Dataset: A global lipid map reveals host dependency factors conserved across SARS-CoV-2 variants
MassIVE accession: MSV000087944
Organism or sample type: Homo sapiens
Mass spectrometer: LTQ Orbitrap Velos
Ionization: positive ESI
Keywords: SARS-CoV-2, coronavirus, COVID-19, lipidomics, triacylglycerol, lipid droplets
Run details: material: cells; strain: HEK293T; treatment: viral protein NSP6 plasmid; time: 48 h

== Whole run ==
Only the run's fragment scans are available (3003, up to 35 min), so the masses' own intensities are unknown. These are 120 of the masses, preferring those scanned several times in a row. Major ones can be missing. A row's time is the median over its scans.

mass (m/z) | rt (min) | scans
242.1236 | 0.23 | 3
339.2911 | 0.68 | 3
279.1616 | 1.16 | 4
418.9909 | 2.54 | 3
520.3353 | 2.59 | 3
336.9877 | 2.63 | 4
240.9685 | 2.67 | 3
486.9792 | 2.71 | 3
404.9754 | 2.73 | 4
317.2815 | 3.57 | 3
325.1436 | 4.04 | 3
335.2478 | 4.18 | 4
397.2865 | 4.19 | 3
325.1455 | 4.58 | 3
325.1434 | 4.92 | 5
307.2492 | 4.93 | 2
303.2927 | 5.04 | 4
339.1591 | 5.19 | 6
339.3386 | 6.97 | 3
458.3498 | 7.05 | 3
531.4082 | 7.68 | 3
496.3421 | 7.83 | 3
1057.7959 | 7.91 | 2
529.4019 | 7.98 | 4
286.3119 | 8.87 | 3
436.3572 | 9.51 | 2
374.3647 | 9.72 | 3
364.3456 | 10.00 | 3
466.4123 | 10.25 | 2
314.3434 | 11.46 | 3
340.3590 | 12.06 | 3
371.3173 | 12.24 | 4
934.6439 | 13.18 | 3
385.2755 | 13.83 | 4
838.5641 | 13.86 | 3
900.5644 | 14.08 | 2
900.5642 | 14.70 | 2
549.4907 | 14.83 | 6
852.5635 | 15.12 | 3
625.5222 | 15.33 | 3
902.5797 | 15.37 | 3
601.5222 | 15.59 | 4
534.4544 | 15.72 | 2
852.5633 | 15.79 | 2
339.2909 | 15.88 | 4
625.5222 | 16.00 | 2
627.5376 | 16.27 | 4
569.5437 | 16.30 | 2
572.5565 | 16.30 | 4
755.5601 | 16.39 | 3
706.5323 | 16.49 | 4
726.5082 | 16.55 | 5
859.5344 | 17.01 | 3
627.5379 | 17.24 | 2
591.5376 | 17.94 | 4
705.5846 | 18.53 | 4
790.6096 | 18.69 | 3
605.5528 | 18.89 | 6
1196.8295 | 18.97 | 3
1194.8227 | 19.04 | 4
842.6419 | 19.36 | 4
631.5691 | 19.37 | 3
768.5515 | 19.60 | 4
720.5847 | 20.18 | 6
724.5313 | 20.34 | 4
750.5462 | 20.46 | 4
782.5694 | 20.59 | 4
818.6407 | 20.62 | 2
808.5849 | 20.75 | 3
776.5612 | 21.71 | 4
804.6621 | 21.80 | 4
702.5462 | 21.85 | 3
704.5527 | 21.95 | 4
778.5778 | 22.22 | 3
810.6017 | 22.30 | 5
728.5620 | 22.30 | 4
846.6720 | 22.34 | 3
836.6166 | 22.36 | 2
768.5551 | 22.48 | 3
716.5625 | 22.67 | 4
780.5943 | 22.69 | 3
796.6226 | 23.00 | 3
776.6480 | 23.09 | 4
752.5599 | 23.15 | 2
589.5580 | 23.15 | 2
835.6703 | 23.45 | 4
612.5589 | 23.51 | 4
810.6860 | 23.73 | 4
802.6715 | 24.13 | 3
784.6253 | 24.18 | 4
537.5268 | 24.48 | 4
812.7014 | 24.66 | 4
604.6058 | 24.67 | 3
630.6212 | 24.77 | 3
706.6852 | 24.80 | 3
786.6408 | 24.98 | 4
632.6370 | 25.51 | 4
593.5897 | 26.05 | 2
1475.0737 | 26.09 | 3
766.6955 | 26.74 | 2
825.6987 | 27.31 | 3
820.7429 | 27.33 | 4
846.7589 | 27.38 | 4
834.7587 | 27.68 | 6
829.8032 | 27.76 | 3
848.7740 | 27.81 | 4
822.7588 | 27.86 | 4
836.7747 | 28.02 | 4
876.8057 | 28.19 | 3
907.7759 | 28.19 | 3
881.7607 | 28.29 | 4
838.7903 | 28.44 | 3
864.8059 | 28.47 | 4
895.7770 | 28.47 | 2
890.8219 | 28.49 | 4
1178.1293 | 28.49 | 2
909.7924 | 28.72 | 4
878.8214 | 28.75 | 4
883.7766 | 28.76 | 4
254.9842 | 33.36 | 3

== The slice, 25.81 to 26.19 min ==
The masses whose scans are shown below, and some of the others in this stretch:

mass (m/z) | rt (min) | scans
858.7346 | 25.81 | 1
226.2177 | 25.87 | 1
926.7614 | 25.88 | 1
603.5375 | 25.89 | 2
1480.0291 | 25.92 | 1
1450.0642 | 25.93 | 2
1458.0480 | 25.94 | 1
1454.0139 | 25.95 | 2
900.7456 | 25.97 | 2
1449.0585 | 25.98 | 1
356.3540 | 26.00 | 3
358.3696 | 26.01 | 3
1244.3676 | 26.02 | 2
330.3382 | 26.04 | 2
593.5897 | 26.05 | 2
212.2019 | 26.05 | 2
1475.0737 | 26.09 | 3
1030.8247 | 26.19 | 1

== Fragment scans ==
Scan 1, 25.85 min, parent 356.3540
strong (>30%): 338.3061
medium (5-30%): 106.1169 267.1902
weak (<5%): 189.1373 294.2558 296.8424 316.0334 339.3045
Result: Composition C22H46NO2+; not identified further. Much of the strong signal is not assigned to this ion.

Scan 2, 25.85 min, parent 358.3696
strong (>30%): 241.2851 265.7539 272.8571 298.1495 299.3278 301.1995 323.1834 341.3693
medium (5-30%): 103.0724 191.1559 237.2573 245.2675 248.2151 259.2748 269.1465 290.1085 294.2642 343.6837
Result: Tentative composition C22H48NO2+.

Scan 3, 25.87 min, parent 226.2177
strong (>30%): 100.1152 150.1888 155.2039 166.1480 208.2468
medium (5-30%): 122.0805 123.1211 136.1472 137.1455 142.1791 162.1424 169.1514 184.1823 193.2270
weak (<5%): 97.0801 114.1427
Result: Tentative composition C14H28NO+. This scan alone may not settle the call. Much of the strong signal is not assigned to this ion.

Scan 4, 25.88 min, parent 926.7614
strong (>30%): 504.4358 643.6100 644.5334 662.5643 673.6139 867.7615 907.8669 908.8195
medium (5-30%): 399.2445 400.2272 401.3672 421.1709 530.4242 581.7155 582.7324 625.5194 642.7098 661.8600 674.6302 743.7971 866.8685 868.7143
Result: Tentative composition C54H105NO8P+. Another ion of the same compound would help confirm this.

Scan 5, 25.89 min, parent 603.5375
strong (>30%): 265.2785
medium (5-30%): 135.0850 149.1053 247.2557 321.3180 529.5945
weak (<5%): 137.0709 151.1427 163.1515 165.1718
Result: Tentative composition C39H71O4+. This scan alone may not settle the call. Much of the strong signal is not assigned to this ion.

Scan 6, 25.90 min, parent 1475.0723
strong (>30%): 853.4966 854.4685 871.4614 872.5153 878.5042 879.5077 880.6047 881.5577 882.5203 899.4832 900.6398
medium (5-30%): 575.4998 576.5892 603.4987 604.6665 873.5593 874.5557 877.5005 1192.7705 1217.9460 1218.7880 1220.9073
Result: Tentative composition C81H154NO17P2+. This scan alone may not settle the call. Much of the strong signal is not assigned to this ion.

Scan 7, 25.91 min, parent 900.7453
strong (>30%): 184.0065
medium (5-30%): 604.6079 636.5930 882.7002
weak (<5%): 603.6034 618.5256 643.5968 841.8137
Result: Tentative composition C52H103NO8P+. This scan alone may not settle the call.

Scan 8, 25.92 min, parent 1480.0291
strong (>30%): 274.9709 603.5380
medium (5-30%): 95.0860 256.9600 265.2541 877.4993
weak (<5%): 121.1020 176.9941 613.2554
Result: Likely formula C81H150O17P2 ([M+Na]+, ion C81H150NaO17P2+). Confidence 0.74. Class: Glycerophospholipids.
Peak formulas, by exact mass: 95.0860 C7H11+ | 256.9600 C3H8NaO8P2+ | 265.2541 C18H33O+ | 274.9709 C3H10NaO9P2+

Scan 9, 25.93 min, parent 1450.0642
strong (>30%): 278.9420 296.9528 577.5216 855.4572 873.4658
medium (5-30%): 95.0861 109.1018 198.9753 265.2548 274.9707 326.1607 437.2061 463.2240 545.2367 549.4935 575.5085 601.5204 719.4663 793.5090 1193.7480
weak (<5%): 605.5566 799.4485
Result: Small ions: 109.1018 C8H13+, 95.0861 C7H11+. No confident formula. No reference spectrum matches.

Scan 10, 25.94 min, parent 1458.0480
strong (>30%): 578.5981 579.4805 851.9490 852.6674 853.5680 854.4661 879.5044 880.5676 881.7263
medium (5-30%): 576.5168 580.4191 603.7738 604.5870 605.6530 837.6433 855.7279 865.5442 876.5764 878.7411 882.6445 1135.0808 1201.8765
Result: Comes out with scan 8, and together they fit one molecule, C81H150O17P2, as [M+Na]+ there and [M+H]+ here. That would make the ion C81H151O17P2+.

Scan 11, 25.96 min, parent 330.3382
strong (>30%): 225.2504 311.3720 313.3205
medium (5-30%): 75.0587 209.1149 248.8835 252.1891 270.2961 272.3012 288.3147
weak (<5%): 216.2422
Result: Tentative composition C20H44NO2+. Much of the strong signal is not assigned to this ion.

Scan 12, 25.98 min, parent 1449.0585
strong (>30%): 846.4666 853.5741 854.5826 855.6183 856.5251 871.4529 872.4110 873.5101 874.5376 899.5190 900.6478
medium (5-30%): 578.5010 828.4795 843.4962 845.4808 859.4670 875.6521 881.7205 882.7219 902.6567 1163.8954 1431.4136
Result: Tentative composition C79H152NO17P2+. Much of the strong signal is not assigned to this ion.

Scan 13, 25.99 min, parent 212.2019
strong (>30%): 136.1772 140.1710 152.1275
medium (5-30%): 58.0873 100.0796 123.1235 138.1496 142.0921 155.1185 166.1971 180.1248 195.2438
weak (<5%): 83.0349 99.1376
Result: Tentative composition C13H26NO+. Much of the strong signal is not assigned to this ion.

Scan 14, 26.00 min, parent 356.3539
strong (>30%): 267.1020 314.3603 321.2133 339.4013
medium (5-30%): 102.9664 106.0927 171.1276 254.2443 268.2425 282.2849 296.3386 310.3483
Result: Tentative composition C22H46NO2+.

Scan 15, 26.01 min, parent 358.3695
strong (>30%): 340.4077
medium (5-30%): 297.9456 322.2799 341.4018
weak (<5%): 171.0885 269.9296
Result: Tentative composition C22H48NO2+. Much of the strong signal is not assigned to this ion.

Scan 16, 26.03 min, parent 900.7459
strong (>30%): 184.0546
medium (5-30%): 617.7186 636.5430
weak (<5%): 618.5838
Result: Tentative composition C52H103NO8P+. This scan alone may not settle the call. Much of the strong signal is not assigned to this ion.

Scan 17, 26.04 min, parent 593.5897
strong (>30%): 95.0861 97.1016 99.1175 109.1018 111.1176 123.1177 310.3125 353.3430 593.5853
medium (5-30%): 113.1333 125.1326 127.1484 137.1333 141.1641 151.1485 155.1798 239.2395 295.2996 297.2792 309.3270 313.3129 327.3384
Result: Small ions: 155.1798 C11H23+, 151.1485 C11H19+, 141.1641 C10H21+, 137.1333 C10H17+, 127.1484 C9H19+, 125.1326 C9H17+, 123.1177 C9H15+, 113.1333 C8H17+, 111.1176 C8H15+, 109.1018 C8H13+, 99.1175 C7H15+, 97.1016 C7H13+, 95.0861 C7H11+. No confident formula. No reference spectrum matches.

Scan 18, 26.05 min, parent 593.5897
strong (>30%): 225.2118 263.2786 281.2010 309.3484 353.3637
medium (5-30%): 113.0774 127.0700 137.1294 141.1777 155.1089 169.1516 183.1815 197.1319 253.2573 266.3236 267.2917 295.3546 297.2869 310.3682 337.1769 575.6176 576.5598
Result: Tentative composition C39H77O3+. Another ion of the same compound would help confirm this. Much of the strong signal is not assigned to this ion.

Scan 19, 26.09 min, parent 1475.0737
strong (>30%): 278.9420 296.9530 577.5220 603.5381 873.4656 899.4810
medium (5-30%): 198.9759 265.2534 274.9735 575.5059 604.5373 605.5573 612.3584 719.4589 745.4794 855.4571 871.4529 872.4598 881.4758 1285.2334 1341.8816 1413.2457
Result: Tentative composition C81H154NO17P2+. This scan alone may not settle the call. Much of the strong signal is not assigned to this ion.

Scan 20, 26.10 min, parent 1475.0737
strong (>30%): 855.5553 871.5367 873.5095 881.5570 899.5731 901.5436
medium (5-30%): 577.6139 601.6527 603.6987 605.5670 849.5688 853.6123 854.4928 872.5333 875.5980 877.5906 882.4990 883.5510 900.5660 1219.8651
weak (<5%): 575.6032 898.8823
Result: Tentative composition C81H154NO17P2+. This scan alone may not settle the call. Much of the strong signal is not assigned to this ion.

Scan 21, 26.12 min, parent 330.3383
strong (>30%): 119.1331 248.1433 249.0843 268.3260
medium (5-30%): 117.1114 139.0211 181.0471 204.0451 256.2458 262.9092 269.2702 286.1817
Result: Tentative composition C20H44NO2+. Much of the strong signal is not assigned to this ion.

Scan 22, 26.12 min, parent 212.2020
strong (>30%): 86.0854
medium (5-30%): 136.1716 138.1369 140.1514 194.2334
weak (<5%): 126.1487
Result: Tentative composition C13H26NO+. Much of the strong signal is not assigned to this ion.

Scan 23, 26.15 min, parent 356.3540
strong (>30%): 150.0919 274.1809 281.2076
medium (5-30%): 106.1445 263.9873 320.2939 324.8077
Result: Tentative composition C22H46NO2+.

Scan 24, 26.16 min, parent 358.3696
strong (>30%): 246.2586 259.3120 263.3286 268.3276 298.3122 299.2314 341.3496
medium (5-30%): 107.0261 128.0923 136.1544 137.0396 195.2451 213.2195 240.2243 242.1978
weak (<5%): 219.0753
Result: Composition C22H48NO2+; not identified further.

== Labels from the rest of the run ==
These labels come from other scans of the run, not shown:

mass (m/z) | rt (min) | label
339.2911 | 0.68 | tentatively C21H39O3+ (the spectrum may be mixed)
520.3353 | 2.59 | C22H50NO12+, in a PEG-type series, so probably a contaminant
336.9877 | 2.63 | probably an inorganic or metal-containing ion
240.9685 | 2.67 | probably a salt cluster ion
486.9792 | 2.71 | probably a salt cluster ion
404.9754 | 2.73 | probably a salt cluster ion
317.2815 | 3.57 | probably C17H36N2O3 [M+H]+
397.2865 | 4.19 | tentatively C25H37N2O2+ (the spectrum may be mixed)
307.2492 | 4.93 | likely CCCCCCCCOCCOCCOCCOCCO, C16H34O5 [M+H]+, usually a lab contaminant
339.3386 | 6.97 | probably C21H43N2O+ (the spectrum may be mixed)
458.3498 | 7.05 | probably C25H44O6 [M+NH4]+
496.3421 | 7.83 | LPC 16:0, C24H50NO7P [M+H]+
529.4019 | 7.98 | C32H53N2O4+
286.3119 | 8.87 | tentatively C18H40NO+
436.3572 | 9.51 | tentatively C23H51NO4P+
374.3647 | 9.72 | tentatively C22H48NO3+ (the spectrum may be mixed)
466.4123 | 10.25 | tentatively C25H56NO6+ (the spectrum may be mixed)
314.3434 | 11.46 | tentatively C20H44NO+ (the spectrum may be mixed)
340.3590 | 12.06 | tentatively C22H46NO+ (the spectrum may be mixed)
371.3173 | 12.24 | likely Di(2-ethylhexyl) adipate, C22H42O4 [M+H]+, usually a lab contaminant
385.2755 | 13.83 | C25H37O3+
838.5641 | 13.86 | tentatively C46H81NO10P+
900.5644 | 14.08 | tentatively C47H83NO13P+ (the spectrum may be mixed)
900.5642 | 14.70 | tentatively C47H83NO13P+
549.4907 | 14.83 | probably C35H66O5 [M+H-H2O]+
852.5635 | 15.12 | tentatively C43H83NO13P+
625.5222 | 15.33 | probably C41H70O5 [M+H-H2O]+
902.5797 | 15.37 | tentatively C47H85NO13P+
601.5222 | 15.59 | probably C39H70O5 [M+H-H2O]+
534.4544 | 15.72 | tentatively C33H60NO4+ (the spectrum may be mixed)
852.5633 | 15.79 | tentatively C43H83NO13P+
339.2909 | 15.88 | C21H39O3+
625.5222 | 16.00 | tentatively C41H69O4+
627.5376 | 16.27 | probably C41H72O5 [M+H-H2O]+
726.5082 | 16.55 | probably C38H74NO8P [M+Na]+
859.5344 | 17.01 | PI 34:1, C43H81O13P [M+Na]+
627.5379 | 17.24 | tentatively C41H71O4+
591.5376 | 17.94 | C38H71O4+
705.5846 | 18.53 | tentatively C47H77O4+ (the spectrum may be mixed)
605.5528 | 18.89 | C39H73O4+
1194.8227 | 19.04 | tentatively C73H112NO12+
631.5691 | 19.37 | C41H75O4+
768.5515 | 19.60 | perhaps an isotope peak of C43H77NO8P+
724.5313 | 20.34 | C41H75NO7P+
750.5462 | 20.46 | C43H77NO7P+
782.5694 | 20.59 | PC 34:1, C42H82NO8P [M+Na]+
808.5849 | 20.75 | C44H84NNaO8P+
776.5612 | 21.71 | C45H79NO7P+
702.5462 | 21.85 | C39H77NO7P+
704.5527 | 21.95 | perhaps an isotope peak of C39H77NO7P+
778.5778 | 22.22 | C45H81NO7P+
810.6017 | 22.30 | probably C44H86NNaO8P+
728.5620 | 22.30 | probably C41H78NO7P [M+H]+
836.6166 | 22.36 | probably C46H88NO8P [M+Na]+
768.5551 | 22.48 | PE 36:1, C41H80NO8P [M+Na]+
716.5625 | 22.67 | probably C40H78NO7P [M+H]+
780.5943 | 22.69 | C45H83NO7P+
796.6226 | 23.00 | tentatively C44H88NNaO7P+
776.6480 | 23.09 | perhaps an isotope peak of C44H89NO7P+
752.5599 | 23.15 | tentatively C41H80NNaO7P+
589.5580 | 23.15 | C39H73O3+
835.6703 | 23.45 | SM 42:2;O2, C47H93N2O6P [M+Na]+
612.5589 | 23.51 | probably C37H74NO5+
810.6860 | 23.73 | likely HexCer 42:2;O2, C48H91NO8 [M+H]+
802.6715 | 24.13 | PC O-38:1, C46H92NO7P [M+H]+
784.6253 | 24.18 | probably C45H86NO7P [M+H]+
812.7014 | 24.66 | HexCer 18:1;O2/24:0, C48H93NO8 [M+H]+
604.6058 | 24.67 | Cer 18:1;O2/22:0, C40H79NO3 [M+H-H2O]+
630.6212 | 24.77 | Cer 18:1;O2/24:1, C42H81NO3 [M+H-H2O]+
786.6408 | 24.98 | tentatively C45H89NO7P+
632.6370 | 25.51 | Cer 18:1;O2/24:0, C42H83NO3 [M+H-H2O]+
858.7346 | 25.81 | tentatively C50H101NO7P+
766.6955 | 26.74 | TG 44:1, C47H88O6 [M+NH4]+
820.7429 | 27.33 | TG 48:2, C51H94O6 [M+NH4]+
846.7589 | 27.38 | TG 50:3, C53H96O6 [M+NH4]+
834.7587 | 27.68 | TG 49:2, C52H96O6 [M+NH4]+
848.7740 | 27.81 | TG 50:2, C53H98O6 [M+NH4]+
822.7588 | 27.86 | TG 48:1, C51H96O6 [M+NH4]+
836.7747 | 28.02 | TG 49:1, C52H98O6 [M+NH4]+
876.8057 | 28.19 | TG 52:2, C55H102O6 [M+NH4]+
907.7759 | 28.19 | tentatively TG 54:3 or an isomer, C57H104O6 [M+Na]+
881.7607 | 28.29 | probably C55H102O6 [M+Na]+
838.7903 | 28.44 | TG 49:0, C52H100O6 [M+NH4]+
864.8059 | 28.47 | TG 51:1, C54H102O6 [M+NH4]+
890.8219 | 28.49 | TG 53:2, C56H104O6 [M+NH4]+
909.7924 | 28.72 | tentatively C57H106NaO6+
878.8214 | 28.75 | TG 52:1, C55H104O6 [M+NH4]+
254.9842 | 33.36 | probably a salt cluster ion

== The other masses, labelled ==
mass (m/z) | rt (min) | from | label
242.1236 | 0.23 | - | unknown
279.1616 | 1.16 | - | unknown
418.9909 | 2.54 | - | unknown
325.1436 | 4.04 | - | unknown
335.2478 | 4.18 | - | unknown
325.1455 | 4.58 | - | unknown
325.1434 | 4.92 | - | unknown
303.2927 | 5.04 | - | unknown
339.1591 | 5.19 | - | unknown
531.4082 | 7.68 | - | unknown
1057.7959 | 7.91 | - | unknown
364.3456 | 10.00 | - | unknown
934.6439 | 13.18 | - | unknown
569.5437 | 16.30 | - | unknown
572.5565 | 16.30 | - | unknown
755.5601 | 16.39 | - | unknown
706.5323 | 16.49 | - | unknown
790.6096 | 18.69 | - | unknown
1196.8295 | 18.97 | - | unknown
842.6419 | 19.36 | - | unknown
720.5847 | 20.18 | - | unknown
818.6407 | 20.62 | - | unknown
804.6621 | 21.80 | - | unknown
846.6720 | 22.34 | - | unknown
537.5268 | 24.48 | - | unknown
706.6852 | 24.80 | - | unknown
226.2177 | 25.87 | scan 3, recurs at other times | tentatively C14H28NO+ (the spectrum may be mixed) (perhaps background, or a peak's tail)
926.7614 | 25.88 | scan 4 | tentatively C54H105NO8P+
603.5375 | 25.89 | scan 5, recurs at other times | tentatively C39H71O4+ (the spectrum may be mixed) (perhaps background, or a peak's tail)
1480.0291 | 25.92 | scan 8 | probably C81H150O17P2 [M+Na]+
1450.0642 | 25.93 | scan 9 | unknown
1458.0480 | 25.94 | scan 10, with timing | probably [M+H]+ of the molecule that gives 1480.0291 (C81H150O17P2)
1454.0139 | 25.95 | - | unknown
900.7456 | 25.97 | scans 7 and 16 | tentatively C52H103NO8P+
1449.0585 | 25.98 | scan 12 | tentatively C79H152NO17P2+ (the spectrum may be mixed)
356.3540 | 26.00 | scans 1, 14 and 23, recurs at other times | probably C22H46NO2+ (the spectrum may be mixed) (perhaps background, or a peak's tail)
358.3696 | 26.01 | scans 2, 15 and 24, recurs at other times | tentatively C22H48NO2+ (perhaps background, or a peak's tail)
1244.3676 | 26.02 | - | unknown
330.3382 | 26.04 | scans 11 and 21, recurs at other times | tentatively C20H44NO2+ (the spectrum may be mixed) (perhaps background, or a peak's tail)
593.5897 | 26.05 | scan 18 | tentatively C39H77O3+ (the spectrum may be mixed)
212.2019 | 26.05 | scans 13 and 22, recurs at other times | tentatively C13H26NO+ (the spectrum may be mixed) (perhaps background, or a peak's tail)
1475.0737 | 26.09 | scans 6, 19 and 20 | tentatively C81H154NO17P2+ (the spectrum may be mixed)
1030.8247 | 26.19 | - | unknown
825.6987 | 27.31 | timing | probably [M+Na]+ of the molecule that gives 820.7429 (TG 48:2)
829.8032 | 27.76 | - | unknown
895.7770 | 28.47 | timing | probably [M+Na]+ of the molecule that gives 890.8219 (TG 53:2)
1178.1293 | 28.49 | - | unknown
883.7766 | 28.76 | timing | probably [M+Na]+ of the molecule that gives 878.8214 (TG 52:1)

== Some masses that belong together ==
- At 25.92 min, 2 masses probably come from one molecule, C81H150O17P2: 1480.0291 [M+Na]+ and 1458.0480 [M+H]+.
- At 27.33 min, 2 masses probably come from one molecule, TG 48:2 (C51H94O6): 820.7429 [M+NH4]+ and 825.6987 [M+Na]+.
- At 28.49 min, 2 masses probably come from one molecule, TG 53:2 (C56H104O6): 890.8219 [M+NH4]+ and 895.7770 [M+Na]+.
- At 28.75 min, 2 masses probably come from one molecule, TG 52:1 (C55H104O6): 878.8214 [M+NH4]+ and 883.7766 [M+Na]+.